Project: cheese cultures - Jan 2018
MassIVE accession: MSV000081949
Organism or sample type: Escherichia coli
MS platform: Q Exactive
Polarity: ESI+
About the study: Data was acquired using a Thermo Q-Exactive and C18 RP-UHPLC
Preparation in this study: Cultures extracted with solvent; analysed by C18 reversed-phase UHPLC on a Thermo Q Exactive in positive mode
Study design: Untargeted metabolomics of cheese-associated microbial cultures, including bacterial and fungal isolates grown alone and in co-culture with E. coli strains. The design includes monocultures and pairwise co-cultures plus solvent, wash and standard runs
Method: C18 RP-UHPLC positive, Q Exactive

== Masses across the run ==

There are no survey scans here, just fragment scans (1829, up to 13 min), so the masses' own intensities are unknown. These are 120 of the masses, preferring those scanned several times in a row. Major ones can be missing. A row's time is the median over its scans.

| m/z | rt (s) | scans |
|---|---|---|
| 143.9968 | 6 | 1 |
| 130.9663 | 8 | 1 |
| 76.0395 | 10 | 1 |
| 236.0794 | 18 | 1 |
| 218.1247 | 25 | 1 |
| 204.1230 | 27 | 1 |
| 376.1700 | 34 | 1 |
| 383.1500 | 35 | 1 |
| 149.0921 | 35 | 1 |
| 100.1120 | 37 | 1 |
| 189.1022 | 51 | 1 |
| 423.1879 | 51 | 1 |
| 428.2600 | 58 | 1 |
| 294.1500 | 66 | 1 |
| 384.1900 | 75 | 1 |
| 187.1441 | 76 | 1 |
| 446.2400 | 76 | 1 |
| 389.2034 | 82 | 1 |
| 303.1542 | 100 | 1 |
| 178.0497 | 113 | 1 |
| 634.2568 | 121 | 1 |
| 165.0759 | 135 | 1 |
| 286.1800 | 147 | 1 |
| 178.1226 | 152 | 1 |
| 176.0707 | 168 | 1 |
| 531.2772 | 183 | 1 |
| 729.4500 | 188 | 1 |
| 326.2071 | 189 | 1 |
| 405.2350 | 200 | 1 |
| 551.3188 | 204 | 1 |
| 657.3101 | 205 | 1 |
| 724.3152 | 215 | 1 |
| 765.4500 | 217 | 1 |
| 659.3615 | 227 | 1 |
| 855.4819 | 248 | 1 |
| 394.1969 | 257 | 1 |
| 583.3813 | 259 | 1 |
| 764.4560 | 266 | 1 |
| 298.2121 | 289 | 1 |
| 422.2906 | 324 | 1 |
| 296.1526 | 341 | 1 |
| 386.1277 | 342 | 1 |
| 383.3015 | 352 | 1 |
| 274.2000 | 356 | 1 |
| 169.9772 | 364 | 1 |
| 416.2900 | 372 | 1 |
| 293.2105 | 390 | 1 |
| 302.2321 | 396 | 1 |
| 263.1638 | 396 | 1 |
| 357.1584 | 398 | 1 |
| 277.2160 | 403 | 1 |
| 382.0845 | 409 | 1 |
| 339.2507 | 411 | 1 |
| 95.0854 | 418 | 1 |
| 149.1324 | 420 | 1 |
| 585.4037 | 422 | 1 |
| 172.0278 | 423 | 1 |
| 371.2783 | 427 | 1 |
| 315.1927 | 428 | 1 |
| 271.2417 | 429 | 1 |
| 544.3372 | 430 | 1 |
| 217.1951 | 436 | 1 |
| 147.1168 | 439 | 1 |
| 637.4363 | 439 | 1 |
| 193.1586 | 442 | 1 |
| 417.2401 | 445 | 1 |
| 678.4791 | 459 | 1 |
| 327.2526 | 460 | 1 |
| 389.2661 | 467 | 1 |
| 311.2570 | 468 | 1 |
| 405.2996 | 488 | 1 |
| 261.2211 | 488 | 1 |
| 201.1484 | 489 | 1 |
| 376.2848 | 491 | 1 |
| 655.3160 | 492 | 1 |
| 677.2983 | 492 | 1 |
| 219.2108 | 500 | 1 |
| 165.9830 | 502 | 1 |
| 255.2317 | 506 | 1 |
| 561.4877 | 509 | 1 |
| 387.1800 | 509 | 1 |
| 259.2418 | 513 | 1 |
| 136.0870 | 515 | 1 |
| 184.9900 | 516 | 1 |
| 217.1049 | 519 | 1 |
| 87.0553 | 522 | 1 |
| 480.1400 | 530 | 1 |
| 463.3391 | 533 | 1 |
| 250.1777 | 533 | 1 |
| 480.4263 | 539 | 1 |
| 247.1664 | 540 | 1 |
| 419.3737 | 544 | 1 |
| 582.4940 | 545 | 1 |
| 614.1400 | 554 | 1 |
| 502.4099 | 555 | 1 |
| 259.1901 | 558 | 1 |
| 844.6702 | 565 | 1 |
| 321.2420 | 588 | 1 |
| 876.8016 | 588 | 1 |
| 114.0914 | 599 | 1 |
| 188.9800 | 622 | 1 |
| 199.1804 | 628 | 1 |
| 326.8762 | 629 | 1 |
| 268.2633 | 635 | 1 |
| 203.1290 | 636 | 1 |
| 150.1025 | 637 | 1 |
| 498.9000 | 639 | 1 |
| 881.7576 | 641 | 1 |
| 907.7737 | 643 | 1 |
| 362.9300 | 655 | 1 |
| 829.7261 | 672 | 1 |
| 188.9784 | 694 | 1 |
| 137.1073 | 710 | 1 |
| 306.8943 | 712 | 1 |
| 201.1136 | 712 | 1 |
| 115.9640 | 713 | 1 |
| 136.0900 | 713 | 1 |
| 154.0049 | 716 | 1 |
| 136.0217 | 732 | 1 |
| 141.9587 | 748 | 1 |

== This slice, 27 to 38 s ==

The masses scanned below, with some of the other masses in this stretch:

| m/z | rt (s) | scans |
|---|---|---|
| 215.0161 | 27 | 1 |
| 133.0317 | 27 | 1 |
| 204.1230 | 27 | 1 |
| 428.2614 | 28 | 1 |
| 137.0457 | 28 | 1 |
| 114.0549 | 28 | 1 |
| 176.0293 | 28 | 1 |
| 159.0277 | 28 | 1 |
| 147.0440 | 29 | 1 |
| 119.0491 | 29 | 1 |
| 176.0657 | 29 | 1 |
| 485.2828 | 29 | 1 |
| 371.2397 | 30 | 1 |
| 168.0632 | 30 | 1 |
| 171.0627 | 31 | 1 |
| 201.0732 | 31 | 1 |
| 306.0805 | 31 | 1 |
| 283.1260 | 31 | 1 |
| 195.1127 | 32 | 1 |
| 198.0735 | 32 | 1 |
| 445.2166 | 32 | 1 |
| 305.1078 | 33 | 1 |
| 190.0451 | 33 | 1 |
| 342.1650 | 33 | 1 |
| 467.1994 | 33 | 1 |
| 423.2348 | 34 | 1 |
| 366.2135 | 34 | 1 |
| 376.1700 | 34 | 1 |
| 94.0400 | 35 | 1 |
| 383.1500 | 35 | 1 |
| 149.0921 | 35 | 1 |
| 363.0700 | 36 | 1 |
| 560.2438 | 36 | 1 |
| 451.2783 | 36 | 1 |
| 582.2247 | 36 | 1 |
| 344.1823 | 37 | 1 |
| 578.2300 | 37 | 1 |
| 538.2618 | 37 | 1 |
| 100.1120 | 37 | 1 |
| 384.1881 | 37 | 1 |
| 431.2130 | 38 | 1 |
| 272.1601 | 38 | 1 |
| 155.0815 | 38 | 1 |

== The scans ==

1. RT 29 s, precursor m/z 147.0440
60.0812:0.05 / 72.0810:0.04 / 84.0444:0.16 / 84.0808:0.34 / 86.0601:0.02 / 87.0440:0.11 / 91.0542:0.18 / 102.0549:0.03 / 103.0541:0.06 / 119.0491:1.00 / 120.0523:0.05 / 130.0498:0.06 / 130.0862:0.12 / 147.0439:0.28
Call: Neutral losses: CO to 119.0491. Fragments with one fitting formula: 103.0541 C8H7+, 91.0542 C7H7+, 84.0808 C5H10N+, 84.0444 C4H6NO+. No formula scored well. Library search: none.

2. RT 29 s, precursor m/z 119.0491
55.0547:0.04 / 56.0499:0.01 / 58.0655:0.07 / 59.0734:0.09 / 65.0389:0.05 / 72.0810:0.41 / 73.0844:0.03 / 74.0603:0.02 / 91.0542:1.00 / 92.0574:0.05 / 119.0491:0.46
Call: The ion is C8H7O+. A better scan would help confirm this.
Assigned peaks:
  65.0389 C5H5+ (loss of C3H2O)
  91.0542 C7H7+ (loss of CO)
  119.0491 C8H7O+ precursor

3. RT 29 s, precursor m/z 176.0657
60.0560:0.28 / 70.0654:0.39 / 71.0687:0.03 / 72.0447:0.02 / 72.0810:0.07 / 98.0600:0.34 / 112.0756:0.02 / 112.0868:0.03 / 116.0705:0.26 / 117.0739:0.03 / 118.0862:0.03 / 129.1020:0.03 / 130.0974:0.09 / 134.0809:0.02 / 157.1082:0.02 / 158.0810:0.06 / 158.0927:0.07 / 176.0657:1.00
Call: Fragments with one fitting formula: 98.0600 C5H8NO+, 72.0447 C3H6NO+. No formula scored well. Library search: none.

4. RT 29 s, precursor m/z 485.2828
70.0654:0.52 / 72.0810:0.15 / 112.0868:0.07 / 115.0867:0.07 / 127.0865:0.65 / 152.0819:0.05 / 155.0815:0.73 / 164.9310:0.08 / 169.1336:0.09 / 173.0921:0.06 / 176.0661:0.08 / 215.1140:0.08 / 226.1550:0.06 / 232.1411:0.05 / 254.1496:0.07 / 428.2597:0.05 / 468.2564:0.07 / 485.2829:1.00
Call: Likely formula C20H36N8O6 ([M+H]+, ion C20H37N8O6+). Likely class: Polypeptides.
Structure candidates for C20H36N8O6 [M+H]+, most likely first:
  CC(C)C(NC(=O)C1CCCN1C(=O)CN)C(=O)NC(CCCNC(=N)N)C(=O)NCC(=O)O (in silico) 16%
  not listed 84%
Assigned peaks:
  70.0654 C4H8N+
  72.0810 C4H10N+
  112.0868 C5H10N3+
  115.0867 C5H11N2O+
  127.0865 C6H11N2O+
  152.0819 C7H10N3O+
  155.0815 C7H11N2O2+
  169.1336 C9H17N2O+
  173.0921 C7H13N2O3+
  176.0661 C5H10N3O4+
  215.1140 C8H15N4O3+
  226.1550 C11H20N3O2+
  232.1411 C8H18N5O3+
  254.1496 C12H20N3O3+
  428.2597 C18H34N7O5+ (loss of C2H3NO)
  468.2564 C20H34N7O6+ (loss of NH3)
  485.2829 C20H37N8O6+ precursor

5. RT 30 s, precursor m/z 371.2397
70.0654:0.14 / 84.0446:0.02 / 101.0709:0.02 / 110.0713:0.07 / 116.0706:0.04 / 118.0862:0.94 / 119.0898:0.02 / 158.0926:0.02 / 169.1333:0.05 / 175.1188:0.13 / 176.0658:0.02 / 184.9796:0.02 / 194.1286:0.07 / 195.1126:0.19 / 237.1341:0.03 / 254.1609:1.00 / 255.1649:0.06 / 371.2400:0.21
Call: Best formula C16H30N6O4 as [M+H]+; not identified further.
Assigned peaks:
  70.0654 C4H8N+
  110.0713 C5H8N3+
  118.0862 C5H12NO2+
  169.1333 C9H17N2O+
  175.1188 C6H15N4O2+
  194.1286 C10H16N3O+
  195.1126 C10H15N2O2+
  254.1609 C11H20N5O2+
  371.2400 C16H31N6O4+ precursor

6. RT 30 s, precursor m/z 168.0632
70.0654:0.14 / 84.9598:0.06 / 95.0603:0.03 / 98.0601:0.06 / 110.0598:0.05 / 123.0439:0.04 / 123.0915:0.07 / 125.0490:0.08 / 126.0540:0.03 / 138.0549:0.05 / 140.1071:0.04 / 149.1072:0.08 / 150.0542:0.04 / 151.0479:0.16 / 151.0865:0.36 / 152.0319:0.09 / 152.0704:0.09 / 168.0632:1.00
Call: The ion is C6H11NNaO3+. Another ion of the same compound would help confirm this.

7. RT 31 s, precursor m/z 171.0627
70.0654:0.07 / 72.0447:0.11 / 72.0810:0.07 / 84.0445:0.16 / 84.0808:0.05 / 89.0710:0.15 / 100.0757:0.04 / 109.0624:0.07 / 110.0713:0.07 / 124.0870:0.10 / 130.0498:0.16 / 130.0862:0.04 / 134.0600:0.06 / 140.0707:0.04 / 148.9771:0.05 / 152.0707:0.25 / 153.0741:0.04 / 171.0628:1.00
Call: Fragments with one fitting formula: 130.0498 C5H8NO3+, 110.0713 C5H8N3+, 89.0710 C3H9N2O+. No formula scored well. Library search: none.

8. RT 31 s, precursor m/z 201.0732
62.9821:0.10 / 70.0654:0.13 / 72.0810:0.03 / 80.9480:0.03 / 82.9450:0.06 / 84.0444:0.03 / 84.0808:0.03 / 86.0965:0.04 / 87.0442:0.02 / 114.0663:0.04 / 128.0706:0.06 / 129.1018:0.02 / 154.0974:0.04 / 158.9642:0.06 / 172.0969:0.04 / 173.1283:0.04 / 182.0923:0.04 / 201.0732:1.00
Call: Fragments with one fitting formula: 128.0706 C6H10NO2+, 87.0442 C4H7O2+, 84.0444 C4H6NO+, 70.0654 C4H8N+. No formula scored well. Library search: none.

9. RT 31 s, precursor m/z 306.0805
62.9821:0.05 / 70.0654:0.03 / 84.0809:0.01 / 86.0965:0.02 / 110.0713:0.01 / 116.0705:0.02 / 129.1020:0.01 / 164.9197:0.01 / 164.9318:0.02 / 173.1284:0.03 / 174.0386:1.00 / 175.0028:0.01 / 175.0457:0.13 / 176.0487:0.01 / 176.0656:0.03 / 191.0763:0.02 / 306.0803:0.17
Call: Likely Guanosine, Nc1nc2c(ncn2C2OC(CO)C(O)C2O)c(=O)[nH]1 or a close isomer (C10H13N5O5, [M+Na]+). Likely class: Purine nucleosides.
Structure candidates for C10H13N5O5 [M+Na]+, most likely first:
  Guanosine, Nc1nc2c(ncn2C2OC(CO)C(O)C2O)c(=O)[nH]1 37%
  not listed 63%
Assigned peaks:
  174.0386 C5H5N5NaO+
  175.0457 C4H7N4O4+
  306.0803 C10H13N5NaO5+ precursor

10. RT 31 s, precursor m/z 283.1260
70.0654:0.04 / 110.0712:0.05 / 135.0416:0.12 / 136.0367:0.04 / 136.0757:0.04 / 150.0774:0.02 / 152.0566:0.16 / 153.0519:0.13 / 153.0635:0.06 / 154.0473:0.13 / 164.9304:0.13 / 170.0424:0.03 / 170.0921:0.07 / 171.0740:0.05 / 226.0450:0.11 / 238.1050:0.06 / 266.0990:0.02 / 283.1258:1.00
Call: Ion formula probably C11H20N2NaO5+. A better scan would help confirm this.
Assigned peaks:
  70.0654 C4H8N+
  135.0416 C6H8NaO2+
  136.0367 C5H7NNaO2+
  136.0757 C8H10NO+
  153.0519 C6H10NaO3+
  153.0635 C5H10N2NaO2+
  154.0473 C5H9NNaO3+
  170.0424 C5H9NNaO4+
  171.0740 C5H12N2NaO3+
  238.1050 C10H17NNaO4+ (loss of CH3NO)
  266.0990 C11H17NNaO5+ (loss of NH3)
  283.1258 C11H20N2NaO5+ precursor

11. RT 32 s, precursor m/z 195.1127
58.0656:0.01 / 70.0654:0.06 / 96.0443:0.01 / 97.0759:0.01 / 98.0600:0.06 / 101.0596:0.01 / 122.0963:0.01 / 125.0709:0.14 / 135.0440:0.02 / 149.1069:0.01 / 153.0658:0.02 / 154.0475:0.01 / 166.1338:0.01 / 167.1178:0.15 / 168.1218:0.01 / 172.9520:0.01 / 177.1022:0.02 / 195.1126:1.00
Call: The ion is C10H15N2O2+. Likely class: Carboxylic acids and derivatives.
Assigned peaks:
  58.0656 C3H8N+
  70.0654 C4H8N+
  96.0443 C5H6NO+ (loss of C5H9NO)
  97.0759 C5H9N2+ (loss of C5H6O2)
  98.0600 C5H8NO+ (loss of C5H7NO)
  101.0596 C5H9O2+ (loss of C5H6N2)
  122.0963 C8H12N+ (loss of C2H3NO2)
  125.0709 C6H9N2O+ (loss of C4H6O)
  135.0440 C8H7O2+ (loss of C2H8N2)
  153.0658 C7H9N2O2+ (loss of C3H6)
  167.1178 C9H15N2O+ (loss of CO)
  177.1022 C10H13N2O+ (loss of H2O)
  195.1126 C10H15N2O2+ precursor

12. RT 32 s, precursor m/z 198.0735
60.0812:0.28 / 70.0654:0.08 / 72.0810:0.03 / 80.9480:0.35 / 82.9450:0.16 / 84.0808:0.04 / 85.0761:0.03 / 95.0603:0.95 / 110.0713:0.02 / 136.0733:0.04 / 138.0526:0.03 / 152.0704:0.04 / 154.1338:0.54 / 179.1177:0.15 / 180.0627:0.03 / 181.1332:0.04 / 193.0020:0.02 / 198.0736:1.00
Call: Ion formula probably C7H13NNaO4+. This spectrum alone may not be enough to confirm it. Some main peaks are unassigned, so the spectrum may be mixed.

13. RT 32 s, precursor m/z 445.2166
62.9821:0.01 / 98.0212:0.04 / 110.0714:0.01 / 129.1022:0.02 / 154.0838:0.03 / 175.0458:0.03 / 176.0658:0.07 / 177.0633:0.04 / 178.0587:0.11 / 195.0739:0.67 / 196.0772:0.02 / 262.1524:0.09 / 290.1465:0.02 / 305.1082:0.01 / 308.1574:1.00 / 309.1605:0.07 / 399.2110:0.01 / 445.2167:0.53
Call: Likely formula C19H30N6O5 ([M+Na]+, ion C19H30N6NaO5+). Likely class: Polypeptides. Another ion of the same compound would help confirm this.
Assigned peaks:
  98.0212 C2H5NNaO2+
  176.0658 C5H10N3O4+
  178.0587 C6H9N3NaO2+
  195.0739 C7H12N2NaO3+
  262.1524 C12H21N3NaO2+
  308.1574 C13H23N3NaO4+
  445.2167 C19H30N6NaO5+ precursor

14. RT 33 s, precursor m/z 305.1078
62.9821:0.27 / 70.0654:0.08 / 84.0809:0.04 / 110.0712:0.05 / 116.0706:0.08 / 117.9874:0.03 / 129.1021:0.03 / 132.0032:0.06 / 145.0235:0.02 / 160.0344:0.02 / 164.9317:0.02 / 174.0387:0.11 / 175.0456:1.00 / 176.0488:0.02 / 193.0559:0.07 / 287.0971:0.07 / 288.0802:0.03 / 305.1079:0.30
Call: Fragments with one fitting formula: 116.0706 C5H10NO2+, 110.0712 C5H8N3+, 70.0654 C4H8N+. Formula candidates: C12H22N2O3PS+ 0.10. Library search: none.

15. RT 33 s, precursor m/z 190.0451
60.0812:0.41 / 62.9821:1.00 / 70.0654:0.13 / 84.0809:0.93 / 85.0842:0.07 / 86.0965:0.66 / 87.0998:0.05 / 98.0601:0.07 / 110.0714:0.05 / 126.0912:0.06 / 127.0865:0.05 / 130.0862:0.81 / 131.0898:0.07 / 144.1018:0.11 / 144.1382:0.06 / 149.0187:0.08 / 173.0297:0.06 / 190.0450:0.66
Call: No formula scored well. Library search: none.

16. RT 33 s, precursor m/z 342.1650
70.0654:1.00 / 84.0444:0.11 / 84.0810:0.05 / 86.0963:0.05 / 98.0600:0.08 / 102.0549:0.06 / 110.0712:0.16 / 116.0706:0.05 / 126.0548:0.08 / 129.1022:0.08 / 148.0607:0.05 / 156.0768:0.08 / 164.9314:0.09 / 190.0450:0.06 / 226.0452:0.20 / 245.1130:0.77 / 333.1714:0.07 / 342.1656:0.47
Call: Likely formula C15H23N3O6 ([M+H]+, ion C15H24N3O6+).
Structure candidates for C15H23N3O6 [M+H]+, most likely first:
  Pro-Pro-Glu, O=C(O)CCC(NC(=O)C1CCCN1C(=O)C1CCCN1)C(=O)O 46%
  not listed 54%
Assigned peaks:
  70.0654 C4H8N+
  84.0444 C4H6NO+
  84.0810 C5H10N+
  86.0963 C5H12N+
  98.0600 C5H8NO+
  102.0549 C4H8NO2+
  110.0712 C5H8N3+
  116.0706 C5H10NO2+
  126.0548 C6H8NO2+
  129.1022 C6H13N2O+
  148.0607 C5H10NO4+
  156.0768 C6H10N3O2+
  190.0450 C5H8N3O5+
  226.0452 C8H8N3O5+
  245.1130 C10H17N2O5+ (loss of C5H7NO)
  342.1656 C15H24N3O6+ precursor

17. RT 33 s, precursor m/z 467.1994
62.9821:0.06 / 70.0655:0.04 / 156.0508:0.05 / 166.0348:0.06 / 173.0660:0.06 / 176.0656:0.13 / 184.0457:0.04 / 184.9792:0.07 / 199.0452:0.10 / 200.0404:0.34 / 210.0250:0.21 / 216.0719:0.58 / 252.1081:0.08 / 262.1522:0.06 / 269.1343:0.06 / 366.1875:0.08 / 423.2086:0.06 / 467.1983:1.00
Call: Comes out with scan 13, and the two masses fit one molecule, C19H30N6O5, as [M+Na]+ there and [M+2Na-H]+ here. From this scan alone: Neutral losses: CO2 to 423.2086. Fragments with one fitting formula: 70.0655 C4H8N+. No formula scored well. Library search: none.

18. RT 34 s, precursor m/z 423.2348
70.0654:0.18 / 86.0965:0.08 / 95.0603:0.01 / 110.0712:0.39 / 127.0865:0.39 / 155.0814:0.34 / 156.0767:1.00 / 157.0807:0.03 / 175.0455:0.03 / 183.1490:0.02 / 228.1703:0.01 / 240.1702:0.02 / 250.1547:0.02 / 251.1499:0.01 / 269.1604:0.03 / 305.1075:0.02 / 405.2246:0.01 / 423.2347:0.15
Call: Appears at about the same time as scan 13, and together they fit one molecule, C19H30N6O5, as [M+Na]+ there and [M+H]+ here. So this ion is probably C19H31N6O5+.
Structure candidates for C19H30N6O5 [M+H]+, most likely first:
  CC(C)CC(NC(=O)C1CCCN1C(=O)CN)C(=O)NC(Cc1cnc[nH]1)C(=O)O (in silico) 19%
  CCC(C)C(NC(=O)C1CCCN1C(=O)CN)C(=O)NC(Cc1cnc[nH]1)C(=O)O (in silico) 3%
  not listed 78%
Assigned peaks:
  70.0654 C4H8N+
  86.0965 C5H12N+
  110.0712 C5H8N3+
  127.0865 C6H11N2O+
  155.0814 C7H11N2O2+
  156.0767 C6H10N3O2+
  423.2347 C19H31N6O5+ precursor

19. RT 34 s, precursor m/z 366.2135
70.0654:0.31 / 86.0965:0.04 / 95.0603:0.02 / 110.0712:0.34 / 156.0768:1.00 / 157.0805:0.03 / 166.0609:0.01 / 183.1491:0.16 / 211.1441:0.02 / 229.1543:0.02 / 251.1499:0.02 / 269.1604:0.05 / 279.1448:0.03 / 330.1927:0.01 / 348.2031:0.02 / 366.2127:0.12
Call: Tentatively CC(C)CC(NC(=O)C1CCCN1)C(=O)NC(Cc1cnc[nH]1)C(=O)O or a related isomer (C17H27N5O4, [M+H]+). Likely class: Carboxylic acids and derivatives.
Structure candidates for C17H27N5O4 [M+H]+, most likely first:
  CC(C)CC(NC(=O)C1CCCN1)C(=O)NC(Cc1cnc[nH]1)C(=O)O 24%
  CCC(C)C(NC(=O)C1CCCN1)C(=O)NC(Cc1cnc[nH]1)C(=O)O 8%
  not listed 68%
Assigned peaks:
  70.0654 C4H8N+
  110.0712 C5H8N3+
  156.0768 C6H10N3O2+
  183.1491 C10H19N2O+
  269.1604 C12H21N4O3+ (loss of C5H7NO)
  366.2127 C17H28N5O4+ precursor

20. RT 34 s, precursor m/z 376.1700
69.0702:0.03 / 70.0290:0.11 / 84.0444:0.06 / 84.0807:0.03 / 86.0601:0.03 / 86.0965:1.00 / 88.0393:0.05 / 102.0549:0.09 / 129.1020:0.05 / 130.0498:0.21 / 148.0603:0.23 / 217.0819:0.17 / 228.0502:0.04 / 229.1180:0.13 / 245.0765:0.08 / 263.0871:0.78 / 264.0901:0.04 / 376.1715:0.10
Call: Tentatively Ile-Asp-Glu, CCC(C)C(N)C(=O)NC(CC(=O)O)C(=O)NC(CCC(=O)O)C(=O)O or a related isomer (C15H25N3O8, [M+H]+). Likely class: Polypeptides.
Structure candidates for C15H25N3O8 [M+H]+, most likely first:
  Ile-Asp-Glu, CCC(C)C(N)C(=O)NC(CC(=O)O)C(=O)NC(CCC(=O)O)C(=O)O 38%
  Leu-Asp-Glu, CC(C)CC(N)C(=O)NC(CC(=O)O)C(=O)NC(CCC(=O)O)C(=O)O 5%
  not listed 57%
Assigned peaks:
  70.0290 C3H4NO+
  84.0444 C4H6NO+
  86.0965 C5H12N+
  88.0393 C3H6NO2+
  102.0549 C4H8NO2+
  129.1020 C6H13N2O+
  130.0498 C5H8NO3+
  148.0603 C5H10NO4+
  217.0819 C8H13N2O5+
  229.1180 C10H17N2O4+
  245.0765 C9H13N2O6+
  263.0871 C9H15N2O7+
  376.1715 C15H26N3O8+ precursor

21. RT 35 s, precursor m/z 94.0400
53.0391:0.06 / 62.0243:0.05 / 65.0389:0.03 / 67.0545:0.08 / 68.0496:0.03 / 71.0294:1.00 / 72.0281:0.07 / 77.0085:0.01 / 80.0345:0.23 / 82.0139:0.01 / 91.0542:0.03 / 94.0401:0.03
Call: Fragments with one fitting formula: 53.0391 C4H5+. No formula scored well. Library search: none.

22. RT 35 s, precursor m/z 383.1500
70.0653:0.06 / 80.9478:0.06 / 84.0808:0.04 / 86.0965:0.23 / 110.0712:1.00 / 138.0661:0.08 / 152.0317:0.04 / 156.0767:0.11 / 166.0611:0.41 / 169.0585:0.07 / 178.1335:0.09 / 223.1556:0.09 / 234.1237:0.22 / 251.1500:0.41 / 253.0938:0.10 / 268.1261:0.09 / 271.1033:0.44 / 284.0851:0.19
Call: Fragments with one fitting formula: 156.0767 C6H10N3O2+, 138.0661 C6H8N3O+, 110.0712 C5H8N3+, 86.0965 C5H12N+, 70.0653 C4H8N+. No formula scored well. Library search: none.

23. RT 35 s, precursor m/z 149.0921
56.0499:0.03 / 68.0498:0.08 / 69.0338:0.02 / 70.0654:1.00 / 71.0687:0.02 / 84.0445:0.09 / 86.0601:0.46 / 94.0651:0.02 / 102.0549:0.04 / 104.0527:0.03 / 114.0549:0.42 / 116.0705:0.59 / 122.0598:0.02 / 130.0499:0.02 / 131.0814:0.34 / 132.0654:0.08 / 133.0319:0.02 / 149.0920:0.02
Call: Tentatively NC(CCCNO)C(=O)O (C5H12N2O3, [M+H]+). Likely class: Carboxylic acids and derivatives.
Structure candidates for C5H12N2O3 [M+H]+, most likely first:
  NC(CCCNO)C(=O)O 64%
  not listed 36%
Assigned peaks:
  68.0498 C4H6N+
  70.0654 C4H8N+ (loss of CH5NO3)
  84.0445 C4H6NO+
  86.0601 C4H8NO+ (loss of CH5NO2)
  114.0549 C5H8NO2+ (loss of H2O + NH3)
  131.0814 C5H11N2O2+ (loss of H2O)
  132.0654 C5H10NO3+ (loss of NH3)
  149.0920 C5H13N2O3+ precursor

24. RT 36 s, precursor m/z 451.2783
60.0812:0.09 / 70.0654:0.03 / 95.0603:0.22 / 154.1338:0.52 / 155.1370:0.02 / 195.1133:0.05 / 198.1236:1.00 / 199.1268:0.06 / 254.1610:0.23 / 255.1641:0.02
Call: Fragments with one fitting formula: 154.1338 C8H16N3+, 95.0603 C5H7N2+, 60.0812 C3H10N+. No formula scored well. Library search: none.

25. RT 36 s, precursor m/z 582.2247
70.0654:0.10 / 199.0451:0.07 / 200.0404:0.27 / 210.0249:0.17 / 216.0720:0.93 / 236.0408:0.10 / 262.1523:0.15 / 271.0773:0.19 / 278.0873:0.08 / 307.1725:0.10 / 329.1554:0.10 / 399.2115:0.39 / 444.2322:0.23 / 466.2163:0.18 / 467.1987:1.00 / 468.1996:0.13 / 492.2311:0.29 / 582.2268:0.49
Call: Fragments with one fitting formula: 70.0654 C4H8N+. No formula scored well. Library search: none.

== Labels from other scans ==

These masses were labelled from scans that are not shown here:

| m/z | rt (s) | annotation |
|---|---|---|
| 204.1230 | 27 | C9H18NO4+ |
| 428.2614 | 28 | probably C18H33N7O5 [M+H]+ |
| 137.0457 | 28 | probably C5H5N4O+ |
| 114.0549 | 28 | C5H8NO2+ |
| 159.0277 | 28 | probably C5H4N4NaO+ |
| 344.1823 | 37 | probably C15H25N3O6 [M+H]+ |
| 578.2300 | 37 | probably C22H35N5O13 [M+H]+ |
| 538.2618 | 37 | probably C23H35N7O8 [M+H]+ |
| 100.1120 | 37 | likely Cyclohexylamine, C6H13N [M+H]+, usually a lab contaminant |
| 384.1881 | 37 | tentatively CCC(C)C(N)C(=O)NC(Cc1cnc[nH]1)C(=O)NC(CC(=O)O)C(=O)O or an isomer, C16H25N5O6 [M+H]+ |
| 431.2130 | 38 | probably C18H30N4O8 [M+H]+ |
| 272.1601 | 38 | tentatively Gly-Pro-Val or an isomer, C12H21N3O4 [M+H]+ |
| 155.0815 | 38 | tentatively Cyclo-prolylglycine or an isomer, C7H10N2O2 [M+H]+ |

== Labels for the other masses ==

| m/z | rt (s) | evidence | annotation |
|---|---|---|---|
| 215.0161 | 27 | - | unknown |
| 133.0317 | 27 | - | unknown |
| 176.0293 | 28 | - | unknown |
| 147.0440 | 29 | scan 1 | unknown |
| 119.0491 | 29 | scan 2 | probably C8H7O+ |
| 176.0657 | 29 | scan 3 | unknown |
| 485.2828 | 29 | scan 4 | probably C20H36N8O6 [M+H]+ |
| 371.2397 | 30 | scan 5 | probably C16H30N6O4 [M+H]+ |
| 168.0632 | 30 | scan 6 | probably C6H11NNaO3+ |
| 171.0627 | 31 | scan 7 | unknown |
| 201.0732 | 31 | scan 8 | unknown |
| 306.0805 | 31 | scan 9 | likely Guanosine or an isomer, C10H13N5O5 [M+Na]+ |
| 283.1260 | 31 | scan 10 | tentatively C11H20N2NaO5+ |
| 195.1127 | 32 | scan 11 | C10H15N2O2+ |
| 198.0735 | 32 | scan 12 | tentatively C7H13NNaO4+ (the spectrum may be mixed) |
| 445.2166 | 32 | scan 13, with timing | probably [M+Na]+ of the molecule that gives 423.2348 (C19H30N6O5) |
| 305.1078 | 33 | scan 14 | unknown |
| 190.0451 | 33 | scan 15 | unknown |
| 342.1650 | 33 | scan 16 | probably C15H23N3O6 [M+H]+ |
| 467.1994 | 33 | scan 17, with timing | probably [M+2Na-H]+ of the molecule that gives 423.2348 (C19H30N6O5) |
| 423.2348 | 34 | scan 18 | probably C19H30N6O5 [M+H]+ |
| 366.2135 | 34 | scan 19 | tentatively CC(C)CC(NC(=O)C1CCCN1)C(=O)NC(Cc1cnc[nH]1)C(=O)O or an isomer, C17H27N5O4 [M+H]+ |
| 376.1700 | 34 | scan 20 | tentatively Ile-Asp-Glu or an isomer, C15H25N3O8 [M+H]+ |
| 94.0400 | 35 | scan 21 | unknown |
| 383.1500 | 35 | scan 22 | unknown |
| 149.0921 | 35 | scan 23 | tentatively NC(CCCNO)C(=O)O, C5H12N2O3 [M+H]+ |
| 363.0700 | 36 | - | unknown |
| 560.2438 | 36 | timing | probably [M+Na]+ of the molecule that gives 538.2618 (C23H35N7O8) |
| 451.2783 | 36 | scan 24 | unknown |
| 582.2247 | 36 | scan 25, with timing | probably [M+2Na-H]+ of the molecule that gives 538.2618 (C23H35N7O8) |

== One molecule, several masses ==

- At 34 s, 3 masses probably come from one molecule, C19H30N6O5: 423.2348 [M+H]+, 445.2166 [M+Na]+ and 467.1994 [M+2Na-H]+.
- At 37 s, 3 masses probably come from one molecule, C23H35N7O8: 538.2618 [M+H]+, 560.2438 [M+Na]+ and 582.2247 [M+2Na-H]+.